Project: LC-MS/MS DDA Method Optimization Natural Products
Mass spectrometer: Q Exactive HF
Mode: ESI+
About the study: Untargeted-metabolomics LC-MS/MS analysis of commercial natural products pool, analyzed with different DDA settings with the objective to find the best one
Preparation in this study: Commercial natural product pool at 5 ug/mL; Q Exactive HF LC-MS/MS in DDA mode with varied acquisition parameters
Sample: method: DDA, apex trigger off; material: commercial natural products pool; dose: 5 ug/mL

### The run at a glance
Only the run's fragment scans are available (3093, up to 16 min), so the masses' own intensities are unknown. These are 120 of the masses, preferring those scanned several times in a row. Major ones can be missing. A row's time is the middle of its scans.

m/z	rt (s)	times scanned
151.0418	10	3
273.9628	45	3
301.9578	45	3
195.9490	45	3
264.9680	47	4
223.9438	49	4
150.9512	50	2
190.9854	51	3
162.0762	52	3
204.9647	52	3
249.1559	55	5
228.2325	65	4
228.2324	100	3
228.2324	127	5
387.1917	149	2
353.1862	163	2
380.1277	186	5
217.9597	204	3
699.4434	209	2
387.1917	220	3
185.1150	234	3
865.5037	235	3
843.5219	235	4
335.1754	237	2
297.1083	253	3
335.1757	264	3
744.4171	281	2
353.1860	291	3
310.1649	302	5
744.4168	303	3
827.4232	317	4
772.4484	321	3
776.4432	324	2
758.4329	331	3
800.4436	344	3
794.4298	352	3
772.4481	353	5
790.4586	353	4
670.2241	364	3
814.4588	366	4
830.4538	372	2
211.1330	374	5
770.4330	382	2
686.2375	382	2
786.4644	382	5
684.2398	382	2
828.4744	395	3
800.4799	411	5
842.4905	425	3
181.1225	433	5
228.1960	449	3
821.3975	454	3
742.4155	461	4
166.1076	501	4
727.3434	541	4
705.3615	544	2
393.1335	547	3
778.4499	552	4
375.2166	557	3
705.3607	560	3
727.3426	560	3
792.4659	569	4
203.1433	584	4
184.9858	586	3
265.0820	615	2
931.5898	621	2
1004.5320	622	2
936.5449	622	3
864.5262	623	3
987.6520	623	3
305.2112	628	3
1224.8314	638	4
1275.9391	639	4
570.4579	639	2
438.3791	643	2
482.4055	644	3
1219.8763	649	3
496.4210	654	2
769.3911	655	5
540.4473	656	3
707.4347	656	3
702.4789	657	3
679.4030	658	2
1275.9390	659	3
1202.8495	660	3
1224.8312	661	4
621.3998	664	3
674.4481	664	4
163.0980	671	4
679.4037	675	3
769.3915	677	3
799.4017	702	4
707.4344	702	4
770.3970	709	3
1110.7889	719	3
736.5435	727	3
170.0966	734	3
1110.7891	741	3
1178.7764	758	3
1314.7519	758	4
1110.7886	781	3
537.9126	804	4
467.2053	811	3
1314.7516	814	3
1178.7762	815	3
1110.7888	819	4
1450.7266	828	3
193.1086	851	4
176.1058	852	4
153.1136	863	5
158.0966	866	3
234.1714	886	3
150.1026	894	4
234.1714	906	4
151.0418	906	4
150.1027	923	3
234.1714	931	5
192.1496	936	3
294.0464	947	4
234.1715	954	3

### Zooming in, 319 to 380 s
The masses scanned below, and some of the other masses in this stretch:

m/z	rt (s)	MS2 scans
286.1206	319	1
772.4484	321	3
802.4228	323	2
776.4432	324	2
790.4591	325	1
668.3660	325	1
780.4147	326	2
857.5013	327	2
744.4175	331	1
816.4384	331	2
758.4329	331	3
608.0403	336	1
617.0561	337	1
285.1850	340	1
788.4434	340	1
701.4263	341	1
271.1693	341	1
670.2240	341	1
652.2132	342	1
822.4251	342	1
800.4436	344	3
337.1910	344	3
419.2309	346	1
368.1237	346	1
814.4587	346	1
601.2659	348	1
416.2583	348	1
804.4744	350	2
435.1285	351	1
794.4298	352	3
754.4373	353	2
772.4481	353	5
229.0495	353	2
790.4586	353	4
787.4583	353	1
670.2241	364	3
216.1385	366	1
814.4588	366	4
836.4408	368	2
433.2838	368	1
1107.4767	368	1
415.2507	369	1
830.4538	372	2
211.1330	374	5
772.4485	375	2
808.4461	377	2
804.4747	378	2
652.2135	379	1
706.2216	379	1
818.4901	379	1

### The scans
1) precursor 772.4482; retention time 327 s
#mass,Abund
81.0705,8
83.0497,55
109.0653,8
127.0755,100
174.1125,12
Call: Composition C39H66NO14+; not identified further.
Peaks: 174.1125: C8H16NO3+ | 127.0755: C7H11O2+ | 109.0653: C7H9O+ | 83.0497: C5H7O+ | 81.0705: C6H9+

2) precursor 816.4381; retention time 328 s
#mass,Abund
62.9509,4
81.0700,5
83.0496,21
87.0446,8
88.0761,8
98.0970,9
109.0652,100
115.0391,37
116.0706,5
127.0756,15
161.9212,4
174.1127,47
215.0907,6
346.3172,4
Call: Composition C40H66NO16+; not identified further.
Peaks: 174.1127: C8H16NO3+ | 127.0756: C7H11O2+ | 116.0706: C5H10NO2+ | 115.0391: C5H7O3+ | 109.0652: C7H9O+ | 98.0970: C6H12N+ | 88.0761: C4H10NO+ | 87.0446: C4H7O2+ | 83.0496: C5H7O+ | 81.0700: C6H9+

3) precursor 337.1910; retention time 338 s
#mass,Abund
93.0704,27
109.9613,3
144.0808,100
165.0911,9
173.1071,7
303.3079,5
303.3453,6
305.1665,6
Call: Level 2: Catharanthine | C21H24N2O2 | [M+H]+ | CCC1=CC2CN3CCc4c([nH]c5ccccc45)C(C(=O)OC)(C2)C13.
Peaks: 173.1071: C11H13N2+ (loss of C10H12O2) | 165.0911: C10H13O2+ (loss of C11H12N2) | 144.0808: C10H10N+ (loss of C11H15NO2) | 93.0704: C7H9+

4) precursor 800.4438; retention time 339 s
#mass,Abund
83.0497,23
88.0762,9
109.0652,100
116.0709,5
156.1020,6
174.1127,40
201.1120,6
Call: Composition C40H66NO15+; not identified further. Class: Carboxylic acids and derivatives.
Peaks: 201.1120: C10H17O4+ | 174.1127: C8H16NO3+ | 156.1020: C8H14NO2+ | 116.0709: C5H10NO2+ | 109.0652: C7H9O+ | 88.0762: C4H10NO+ | 83.0497: C5H7O+

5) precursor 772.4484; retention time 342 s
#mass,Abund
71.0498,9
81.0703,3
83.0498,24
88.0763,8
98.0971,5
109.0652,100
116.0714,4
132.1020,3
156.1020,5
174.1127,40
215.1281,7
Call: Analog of Turimycin H-5 (COC1C(O)CC(=O)OC(C)CC=CC=CC(O)C(C)CC(CC=O)C1OC1OC(C)C(OC2CC(C)(O)C(OC(=O)CC(C)C)C(C)O2)C(N(C)C)C1O); mass difference -14.0157, -CH2. (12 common, 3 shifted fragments) Formula C39H65NO14, [M+H]+. Probably one CH2 fewer (demethylated form or lower homolog); the site is not known.
Peaks: 215.1281: C11H19O4+ | 174.1127: C8H16NO3+ | 156.1020: C8H14NO2+ | 132.1020: C6H14NO2+ | 116.0714: C5H10NO2+ | 109.0652: C7H9O+ | 98.0971: C6H12N+ | 88.0763: C4H10NO+ | 83.0498: C5H7O+ | 81.0703: C6H9+ | 71.0498: C4H7O+

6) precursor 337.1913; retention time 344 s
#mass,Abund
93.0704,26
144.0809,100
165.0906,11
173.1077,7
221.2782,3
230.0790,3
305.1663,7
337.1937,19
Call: Composition C21H25N2O2+; not identified further. Class: Ibogan-type alkaloids.
Peaks: 337.1937: C21H25N2O2+ precursor | 305.1663: C20H21N2O+ (loss of CH4O) | 173.1077: C11H13N2+ (loss of C10H12O2) | 165.0906: C10H13O2+ (loss of C11H12N2) | 144.0809: C10H10N+ (loss of C11H15NO2) | 93.0704: C7H9+

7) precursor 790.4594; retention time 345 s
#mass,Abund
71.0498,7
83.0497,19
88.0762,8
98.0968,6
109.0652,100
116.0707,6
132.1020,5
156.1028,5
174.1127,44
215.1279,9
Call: Composition C39H68NO15+; not identified further. Class: Fatty Acyls.
Peaks: 215.1279: C11H19O4+ | 174.1127: C8H16NO3+ | 156.1028: C8H14NO2+ | 132.1020: C6H14NO2+ | 116.0707: C5H10NO2+ | 109.0652: C7H9O+ | 98.0968: C6H12N+ | 88.0762: C4H10NO+ | 83.0497: C5H7O+ | 71.0498: C4H7O+

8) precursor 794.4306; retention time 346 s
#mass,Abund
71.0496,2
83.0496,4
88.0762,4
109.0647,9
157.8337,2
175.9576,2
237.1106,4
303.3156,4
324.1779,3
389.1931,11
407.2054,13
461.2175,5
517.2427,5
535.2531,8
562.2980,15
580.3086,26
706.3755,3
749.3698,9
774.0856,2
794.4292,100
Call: Elutes with scan 5, and together they fit one molecule, C39H65NO14, as [M+H]+ there and [M+Na]+ here. That would make the ion C39H65NNaO14+.
Ranked candidates for C39H65NO14 [M+Na]+: 47% Leucomycin A5, CCCC(=O)OC1C(C)OC(OC2C(C)OC(OC3C(CC=O)CC(C)C(O)C=CC=CCC(C)OC(=O)CC(O)C3OC)C(O)C2N(C)C)CC1(C)O | 3% CCCC(=O)OC1(C)CC(OC2C(C)OC(OC3C(CC=O)CC(C)C(O)C=CC=CCC(C)OC(=O)CC(O)C3OC)C(O)C2N(C)C)OC(C)C1O | 3% COC1C(O)CC(=O)OC(C)CC=CC=CC(O)C(C)CC(CC=O)C1OC1OC(C)C(OC2CC(C)(O)C(OC(=O)C(C)C)C(C)O2)C(N(C)C)C1O (in silico) | 47% none of these
Peaks: 794.4292: C39H65NNaO14+ precursor | 535.2531: C26H40NaO10+ | 517.2427: C26H38NaO9+ | 461.2175: C25H33O8+ | 407.2054: C20H32NaO7+ | 389.1931: C20H30NaO6+ | 324.1779: C15H27NNaO5+ | 237.1106: C11H18NaO4+ | 109.0647: C7H9O+ | 88.0762: C4H10NO+ | 83.0496: C5H7O+ | 71.0496: C4H7O+

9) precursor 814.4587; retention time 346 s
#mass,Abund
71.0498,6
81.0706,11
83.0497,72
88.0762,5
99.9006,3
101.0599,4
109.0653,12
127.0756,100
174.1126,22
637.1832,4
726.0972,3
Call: C41H67NO15, seen as [M+H]+. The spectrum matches midecamycin, CCC(=O)OC1CC(=O)OC(C)CC=CC=CC(O)C(C)CC(CC=O)C(OC2OC(C)C(OC3CC(C)(O)C(OC(=O)CC)C(C)O3)C(N(C)C)C2O)C1OC (MSI level 2). Belongs to Organooxygen compounds.
Peaks: 174.1126: C8H16NO3+ | 127.0756: C7H11O2+ | 109.0653: C7H9O+ | 88.0762: C4H10NO+ | 83.0497: C5H7O+ | 81.0706: C6H9+ | 71.0498: C4H7O+

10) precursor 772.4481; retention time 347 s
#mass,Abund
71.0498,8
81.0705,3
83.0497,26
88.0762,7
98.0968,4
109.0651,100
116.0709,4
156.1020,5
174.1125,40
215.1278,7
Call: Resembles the [M+H]+ spectrum of Turimycin H-5 (COC1C(O)CC(=O)OC(C)CC=CC=CC(O)C(C)CC(CC=O)C1OC1OC(C)C(OC2CC(C)(O)C(OC(=O)CC(C)C)C(C)O2)C(N(C)C)C1O, m/z 786.4634); the precursor differs by -CH2. 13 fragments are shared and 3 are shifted. Formula C39H65NO14, [M+H]+. Most simply one CH2 fewer (demethylated form or lower homolog), position undetermined.
Peaks: 215.1278: C11H19O4+ | 174.1125: C8H16NO3+ | 156.1020: C8H14NO2+ | 116.0709: C5H10NO2+ | 109.0651: C7H9O+ | 98.0968: C6H12N+ | 88.0762: C4H10NO+ | 83.0497: C5H7O+ | 81.0705: C6H9+ | 71.0498: C4H7O+

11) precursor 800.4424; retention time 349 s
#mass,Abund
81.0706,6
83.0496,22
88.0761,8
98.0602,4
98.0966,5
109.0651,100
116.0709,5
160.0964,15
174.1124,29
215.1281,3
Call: Composition C40H66NO15+; not identified further.
Peaks: 174.1124: C8H16NO3+ | 160.0964: C7H14NO3+ | 116.0709: C5H10NO2+ | 109.0651: C7H9O+ | 98.0966: C6H12N+ | 88.0761: C4H10NO+ | 83.0496: C5H7O+ | 81.0706: C6H9+

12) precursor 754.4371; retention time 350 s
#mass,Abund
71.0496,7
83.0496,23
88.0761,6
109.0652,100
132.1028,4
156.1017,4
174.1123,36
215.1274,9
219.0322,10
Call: Appears at about the same time as scan 5, and together they fit one molecule, C39H65NO14, as [M+H]+ there and [M+H-H2O]+ here. So this ion is probably C39H64NO13+.
Peaks: 215.1274: C11H19O4+ | 174.1123: C8H16NO3+ | 156.1017: C8H14NO2+ | 109.0652: C7H9O+ | 88.0761: C4H10NO+ | 83.0496: C5H7O+ | 71.0496: C4H7O+

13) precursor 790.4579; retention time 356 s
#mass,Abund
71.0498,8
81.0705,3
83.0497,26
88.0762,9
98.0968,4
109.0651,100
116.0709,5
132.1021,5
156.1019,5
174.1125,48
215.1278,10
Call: Composition C39H68NO15+; not identified further. Class: Fatty Acyls.
Peaks: 215.1278: C11H19O4+ | 174.1125: C8H16NO3+ | 156.1019: C8H14NO2+ | 132.1021: C6H14NO2+ | 116.0709: C5H10NO2+ | 109.0651: C7H9O+ | 98.0968: C6H12N+ | 88.0762: C4H10NO+ | 83.0497: C5H7O+ | 71.0498: C4H7O+

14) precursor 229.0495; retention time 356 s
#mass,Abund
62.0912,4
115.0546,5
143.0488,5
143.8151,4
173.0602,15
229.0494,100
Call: Composition C13H9O4+; not identified further.
Ranked candidates for C13H8O4 [M+H]+: 35% 5-acetylfuro[3,2-g]chromen-7-one, CC(=O)c1cc(=O)oc2cc3occc3cc12 | 15% benzo[f][1,3]benzodioxole-6,7-dicarbaldehyde, O=Cc1cc2cc3c(cc2cc1C=O)OCO3 | 3% 7-ethenyl-5-hydroxy-1-oxoindene-4,6-dicarbaldehyde, C=Cc1c(C=O)c(O)c(C=O)c2c1C(=O)C=C2 | 47% none of these
Peaks: 229.0494: C13H9O4+ precursor | 173.0602: C11H9O2+ (loss of C2O2) | 143.0488: C10H7O+ (loss of C3H2O3) | 115.0546: C9H7+ (loss of C4H2O4)

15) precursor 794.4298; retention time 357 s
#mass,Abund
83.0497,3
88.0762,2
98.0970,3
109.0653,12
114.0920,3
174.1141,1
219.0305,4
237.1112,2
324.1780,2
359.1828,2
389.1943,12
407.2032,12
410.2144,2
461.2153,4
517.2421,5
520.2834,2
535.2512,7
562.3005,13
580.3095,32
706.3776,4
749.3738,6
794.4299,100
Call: This mass peaks at the same time as that of scan 5, and together they fit one molecule, C39H65NO14, as [M+H]+ there and [M+Na]+ here. That would make the ion C39H65NNaO14+.
Ranked candidates for C39H65NO14 [M+Na]+: 45% Leucomycin A5, CCCC(=O)OC1C(C)OC(OC2C(C)OC(OC3C(CC=O)CC(C)C(O)C=CC=CCC(C)OC(=O)CC(O)C3OC)C(O)C2N(C)C)CC1(C)O | 7% CCC(=O)OC1C(C)OC(OC2C(C)OC(OC3C(CC=O)CC(C)C(O)C=CC=CCC(C)OC(=O)CC(O)C3OC)C(O)C2N(C)C)CC1(C)OC | 5% COC1C(O)CC(=O)OC(C)CC=CC=CC(O)C(C)CC(CC=O)C1OC1OC(C)C(OC2CC(C)(O)C(OC(=O)C(C)C)C(C)O2)C(N(C)C)C1O (in silico) | 3% CCCC(=O)OC1(C)CC(OC2C(C)OC(OC3C(CC=O)CC(C)C(O)C=CC=CCC(C)OC(=O)CC(O)C3OC)C(O)C2N(C)C)OC(C)C1O | 40% none of these
Peaks: 794.4299: C39H65NNaO14+ precursor | 749.3738: C37H58NaO14+ (loss of C2H7N) | 706.3776: C35H57NNaO12+ (loss of C4H8O2) | 580.3095: C28H47NNaO10+ | 535.2512: C26H40NaO10+ | 517.2421: C26H38NaO9+ | 461.2153: C23H34NaO8+ | 389.1943: C20H30NaO6+ | 359.1828: C19H28NaO5+ | 324.1780: C15H27NNaO5+ | 114.0920: C6H12NO+ | 109.0653: C7H9O+ | 98.0970: C6H12N+ | 88.0762: C4H10NO+ | 83.0497: C5H7O+

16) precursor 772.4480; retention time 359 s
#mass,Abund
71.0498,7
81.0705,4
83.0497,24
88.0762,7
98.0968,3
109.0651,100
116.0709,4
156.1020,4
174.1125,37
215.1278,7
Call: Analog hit: Turimycin H-5 | COC1C(O)CC(=O)OC(C)CC=CC=CC(O)C(C)CC(CC=O)C1OC1OC(C)C(OC2CC(C)(O)C(OC(=O)CC(C)C)C(C)O2)C(N(C)C)C1O | [M+H]+ | delta -14.0157 | -CH2. 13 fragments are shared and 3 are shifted. Likely C39H65NO14, observed as [M+H]+. Suggests one CH2 fewer (demethylated form or lower homolog).
Peaks: 215.1278: C11H19O4+ | 174.1125: C8H16NO3+ | 156.1020: C8H14NO2+ | 116.0709: C5H10NO2+ | 109.0651: C7H9O+ | 98.0968: C6H12N+ | 88.0762: C4H10NO+ | 83.0497: C5H7O+ | 81.0705: C6H9+ | 71.0498: C4H7O+

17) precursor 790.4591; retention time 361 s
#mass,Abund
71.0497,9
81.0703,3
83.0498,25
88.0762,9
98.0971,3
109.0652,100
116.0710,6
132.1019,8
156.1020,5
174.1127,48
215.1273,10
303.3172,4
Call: Composition C39H68NO15+; not identified further. Class: Fatty Acyls.
Peaks: 215.1273: C11H19O4+ | 174.1127: C8H16NO3+ | 156.1020: C8H14NO2+ | 132.1019: C6H14NO2+ | 116.0710: C5H10NO2+ | 109.0652: C7H9O+ | 88.0762: C4H10NO+ | 83.0498: C5H7O+ | 71.0497: C4H7O+

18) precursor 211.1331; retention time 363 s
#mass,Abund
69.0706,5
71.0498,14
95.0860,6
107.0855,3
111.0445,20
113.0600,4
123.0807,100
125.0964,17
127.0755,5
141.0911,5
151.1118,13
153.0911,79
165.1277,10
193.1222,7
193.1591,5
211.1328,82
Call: Composition C12H19O3+; not identified further.
Peaks: 211.1328: C12H19O3+ precursor | 193.1222: C12H17O2+ (loss of H2O) | 165.1277: C11H17O+ (loss of CH2O2) | 153.0911: C9H13O2+ (loss of C3H6O) | 151.1118: C10H15O+ (loss of C2H4O2) | 141.0911: C8H13O2+ (loss of C4H6O) | 127.0755: C7H11O2+ (loss of C5H8O) | 125.0964: C8H13O+ (loss of C4H6O2) | 123.0807: C8H11O+ (loss of C4H8O2) | 111.0445: C6H7O2+ (loss of C6H12O) | 95.0860: C7H11+ (loss of C5H8O3) | 71.0498: C4H7O+ (loss of C8H12O2) | 69.0706: C5H9+ (loss of C7H10O3)

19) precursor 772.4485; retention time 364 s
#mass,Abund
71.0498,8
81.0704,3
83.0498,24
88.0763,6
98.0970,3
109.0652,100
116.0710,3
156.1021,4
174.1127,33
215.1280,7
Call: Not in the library, but it fragments like Turimycin H-5 (COC1C(O)CC(=O)OC(C)CC=CC=CC(O)C(C)CC(CC=O)C1OC1OC(C)C(OC2CC(C)(O)C(OC(=O)CC(C)C)C(C)O2)C(N(C)C)C1O) offset by -14.0157 = -CH2. (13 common, 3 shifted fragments) Likely C39H65NO14, observed as [M+H]+. Suggests one CH2 fewer (demethylated form or lower homolog).
Peaks: 215.1280: C11H19O4+ | 174.1127: C8H16NO3+ | 156.1021: C8H14NO2+ | 116.0710: C5H10NO2+ | 109.0652: C7H9O+ | 98.0970: C6H12N+ | 88.0763: C4H10NO+ | 83.0498: C5H7O+ | 81.0704: C6H9+ | 71.0498: C4H7O+

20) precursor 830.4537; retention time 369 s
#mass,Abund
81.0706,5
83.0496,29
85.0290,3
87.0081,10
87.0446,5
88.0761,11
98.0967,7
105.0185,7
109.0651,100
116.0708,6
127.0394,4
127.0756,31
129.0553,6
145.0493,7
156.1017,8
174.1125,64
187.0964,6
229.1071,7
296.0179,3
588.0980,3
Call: Likely formula C41H67NO16 ([M+H]+, ion C41H68NO16+).
Peaks: 229.1071: C11H17O5+ | 187.0964: C9H15O4+ | 174.1125: C8H16NO3+ | 156.1017: C8H14NO2+ | 145.0493: C6H9O4+ | 129.0553: C6H9O3+ | 127.0756: C7H11O2+ | 116.0708: C5H10NO2+ | 109.0651: C7H9O+ | 105.0185: C3H5O4+ | 98.0967: C6H12N+ | 88.0761: C4H10NO+ | 87.0446: C4H7O2+ | 87.0081: C3H3O3+ | 83.0496: C5H7O+ | 81.0706: C6H9+

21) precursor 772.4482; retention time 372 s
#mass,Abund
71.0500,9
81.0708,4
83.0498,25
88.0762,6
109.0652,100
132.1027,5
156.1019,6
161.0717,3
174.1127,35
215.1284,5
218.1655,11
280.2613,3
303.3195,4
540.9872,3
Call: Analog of Turimycin H-5 (COC1C(O)CC(=O)OC(C)CC=CC=CC(O)C(C)CC(CC=O)C1OC1OC(C)C(OC2CC(C)(O)C(OC(=O)CC(C)C)C(C)O2)C(N(C)C)C1O); mass difference -14.0157, -CH2. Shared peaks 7, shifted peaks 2. That gives C39H65NO14 ([M+H]+). Suggests one CH2 fewer (demethylated form or lower homolog). The link is tentative.
Peaks: 215.1284: C11H19O4+ | 174.1127: C8H16NO3+ | 156.1019: C8H14NO2+ | 132.1027: C6H14NO2+ | 109.0652: C7H9O+ | 88.0762: C4H10NO+ | 83.0498: C5H7O+ | 81.0708: C6H9+ | 71.0500: C4H7O+

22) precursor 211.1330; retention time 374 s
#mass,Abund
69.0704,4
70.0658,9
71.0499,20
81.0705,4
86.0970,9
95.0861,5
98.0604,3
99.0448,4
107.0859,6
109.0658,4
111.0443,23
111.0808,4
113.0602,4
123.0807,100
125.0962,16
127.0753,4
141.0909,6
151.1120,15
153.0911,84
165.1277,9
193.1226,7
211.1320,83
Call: Composition C12H19O3+; not identified further.
Peaks: 211.1320: C12H19O3+ precursor | 193.1226: C12H17O2+ (loss of H2O) | 165.1277: C11H17O+ (loss of CH2O2) | 153.0911: C9H13O2+ (loss of C3H6O) | 151.1120: C10H15O+ (loss of C2H4O2) | 141.0909: C8H13O2+ (loss of C4H6O) | 125.0962: C8H13O+ (loss of C4H6O2) | 123.0807: C8H11O+ (loss of C4H8O2) | 113.0602: C6H9O2+ (loss of C6H10O) | 111.0443: C6H7O2+ (loss of C6H12O) | 107.0859: C8H11+ (loss of C4H8O3) | 99.0448: C5H7O2+ (loss of C7H12O) | 95.0861: C7H11+ (loss of C5H8O3) | 71.0499: C4H7O+ (loss of C8H12O2)

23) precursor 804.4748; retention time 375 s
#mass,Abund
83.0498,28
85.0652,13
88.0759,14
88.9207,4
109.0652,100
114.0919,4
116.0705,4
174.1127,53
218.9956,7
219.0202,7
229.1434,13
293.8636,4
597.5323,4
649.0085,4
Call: Likely formula C40H69NO15 ([M+H]+, ion C40H70NO15+).
Ranked candidates for C40H69NO15 [M+H]+: 7% COC1C(OC(C)=O)CC(=O)OC(C)CCCC(O)C(C)CC(CC=O)C1OC1OC(C)C(OC2CC(C)(O)C(OC(=O)CC(C)C)C(C)O2)C(N(C)C)C1O | 6% COC(C(O)CC(=O)O)C(OC1OC(C)C(OC2CC(C)(O)C(OC(=O)CC(C)C)C(C)O2)C(N(C)C)C1O)C(CC=O)CC(C)C(O)C=CC=CCC(C)O (in silico) | 87% none of these
Peaks: 229.1434: C12H21O4+ | 174.1127: C8H16NO3+ | 109.0652: C7H9O+ | 88.0759: C4H10NO+ | 85.0652: C5H9O+ | 83.0498: C5H7O+

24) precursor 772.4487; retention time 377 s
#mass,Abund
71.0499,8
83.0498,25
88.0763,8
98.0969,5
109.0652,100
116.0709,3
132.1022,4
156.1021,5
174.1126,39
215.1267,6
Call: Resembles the [M+H]+ spectrum of Turimycin H-5 (COC1C(O)CC(=O)OC(C)CC=CC=CC(O)C(C)CC(CC=O)C1OC1OC(C)C(OC2CC(C)(O)C(OC(=O)CC(C)C)C(C)O2)C(N(C)C)C1O, m/z 786.4634); the precursor differs by -CH2. 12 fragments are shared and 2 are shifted. That gives C39H65NO14 ([M+H]+). Reads as one CH2 fewer (demethylated form or lower homolog).
Peaks: 174.1126: C8H16NO3+ | 156.1021: C8H14NO2+ | 132.1022: C6H14NO2+ | 116.0709: C5H10NO2+ | 109.0652: C7H9O+ | 98.0969: C6H12N+ | 88.0763: C4H10NO+ | 83.0498: C5H7O+ | 71.0499: C4H7O+

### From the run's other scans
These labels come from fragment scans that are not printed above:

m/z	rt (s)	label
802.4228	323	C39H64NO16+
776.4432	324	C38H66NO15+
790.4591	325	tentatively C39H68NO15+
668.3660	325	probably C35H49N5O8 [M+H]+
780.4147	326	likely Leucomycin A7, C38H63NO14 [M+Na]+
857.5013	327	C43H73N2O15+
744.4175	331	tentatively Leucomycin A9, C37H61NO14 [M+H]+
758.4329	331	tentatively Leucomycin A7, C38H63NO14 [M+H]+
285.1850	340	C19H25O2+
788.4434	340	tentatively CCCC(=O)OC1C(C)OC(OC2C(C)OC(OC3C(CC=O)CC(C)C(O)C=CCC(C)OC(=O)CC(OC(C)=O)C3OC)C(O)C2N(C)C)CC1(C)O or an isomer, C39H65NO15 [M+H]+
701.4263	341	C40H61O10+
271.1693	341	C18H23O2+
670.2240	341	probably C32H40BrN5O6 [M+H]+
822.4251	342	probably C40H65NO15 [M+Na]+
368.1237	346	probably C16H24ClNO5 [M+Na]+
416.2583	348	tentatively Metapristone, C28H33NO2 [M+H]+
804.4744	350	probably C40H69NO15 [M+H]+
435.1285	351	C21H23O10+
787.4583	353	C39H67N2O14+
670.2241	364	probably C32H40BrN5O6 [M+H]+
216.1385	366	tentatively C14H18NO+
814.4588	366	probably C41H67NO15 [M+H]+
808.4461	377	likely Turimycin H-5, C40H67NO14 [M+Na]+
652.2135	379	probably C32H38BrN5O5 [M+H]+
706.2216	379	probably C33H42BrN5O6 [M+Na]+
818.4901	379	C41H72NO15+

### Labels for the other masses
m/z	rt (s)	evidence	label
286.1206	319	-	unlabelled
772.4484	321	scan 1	C39H66NO14+
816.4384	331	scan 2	C40H66NO16+
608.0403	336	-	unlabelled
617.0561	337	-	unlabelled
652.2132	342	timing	probably [M+H-H2O]+ of the molecule that gives 670.2240 (C32H40BrN5O6)
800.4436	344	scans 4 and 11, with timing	probably [M+H]+ of the molecule that gives 822.4251 (C40H65NO15)
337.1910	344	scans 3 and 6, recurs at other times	putatively Catharanthine, C21H24N2O2 [M+H]+ (perhaps background, or a peak's tail)
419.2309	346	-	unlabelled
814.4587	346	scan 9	putatively midecamycin, C41H67NO15 [M+H]+
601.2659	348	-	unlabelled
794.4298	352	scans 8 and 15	probably C39H65NO14 [M+Na]+
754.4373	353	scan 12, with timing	probably [M+H-H2O]+ of the molecule that gives 794.4298 (C39H65NO14)
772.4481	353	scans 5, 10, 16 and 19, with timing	probably [M+H]+ of the molecule that gives 794.4298 (C39H65NO14)
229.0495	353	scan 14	C13H9O4+
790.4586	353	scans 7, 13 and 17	C39H68NO15+
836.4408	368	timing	probably [M+Na]+ of the molecule that gives 814.4588 (C41H67NO15)
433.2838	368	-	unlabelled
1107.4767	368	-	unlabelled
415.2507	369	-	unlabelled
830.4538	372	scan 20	probably C41H67NO16 [M+H]+
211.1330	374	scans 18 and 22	C12H19O3+
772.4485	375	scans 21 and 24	probably C39H65NO14 [M+H]+
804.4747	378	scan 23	probably C40H69NO15 [M+H]+

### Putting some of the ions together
- At 341 s, 2 masses probably come from one molecule, C32H40BrN5O6: 670.2240 [M+H]+ and 652.2132 [M+H-H2O]+.
- At 342 s, 2 masses probably come from one molecule, C40H65NO15: 822.4251 [M+Na]+ and 800.4436 [M+H]+.
- At 352 s, 3 masses probably come from one molecule, C39H65NO14: 794.4298 [M+Na]+, 772.4481 [M+H]+ and 754.4373 [M+H-H2O]+.
- At 366 s, 2 masses probably come from one molecule, C41H67NO15: 814.4588 [M+H]+ and 836.4408 [M+Na]+.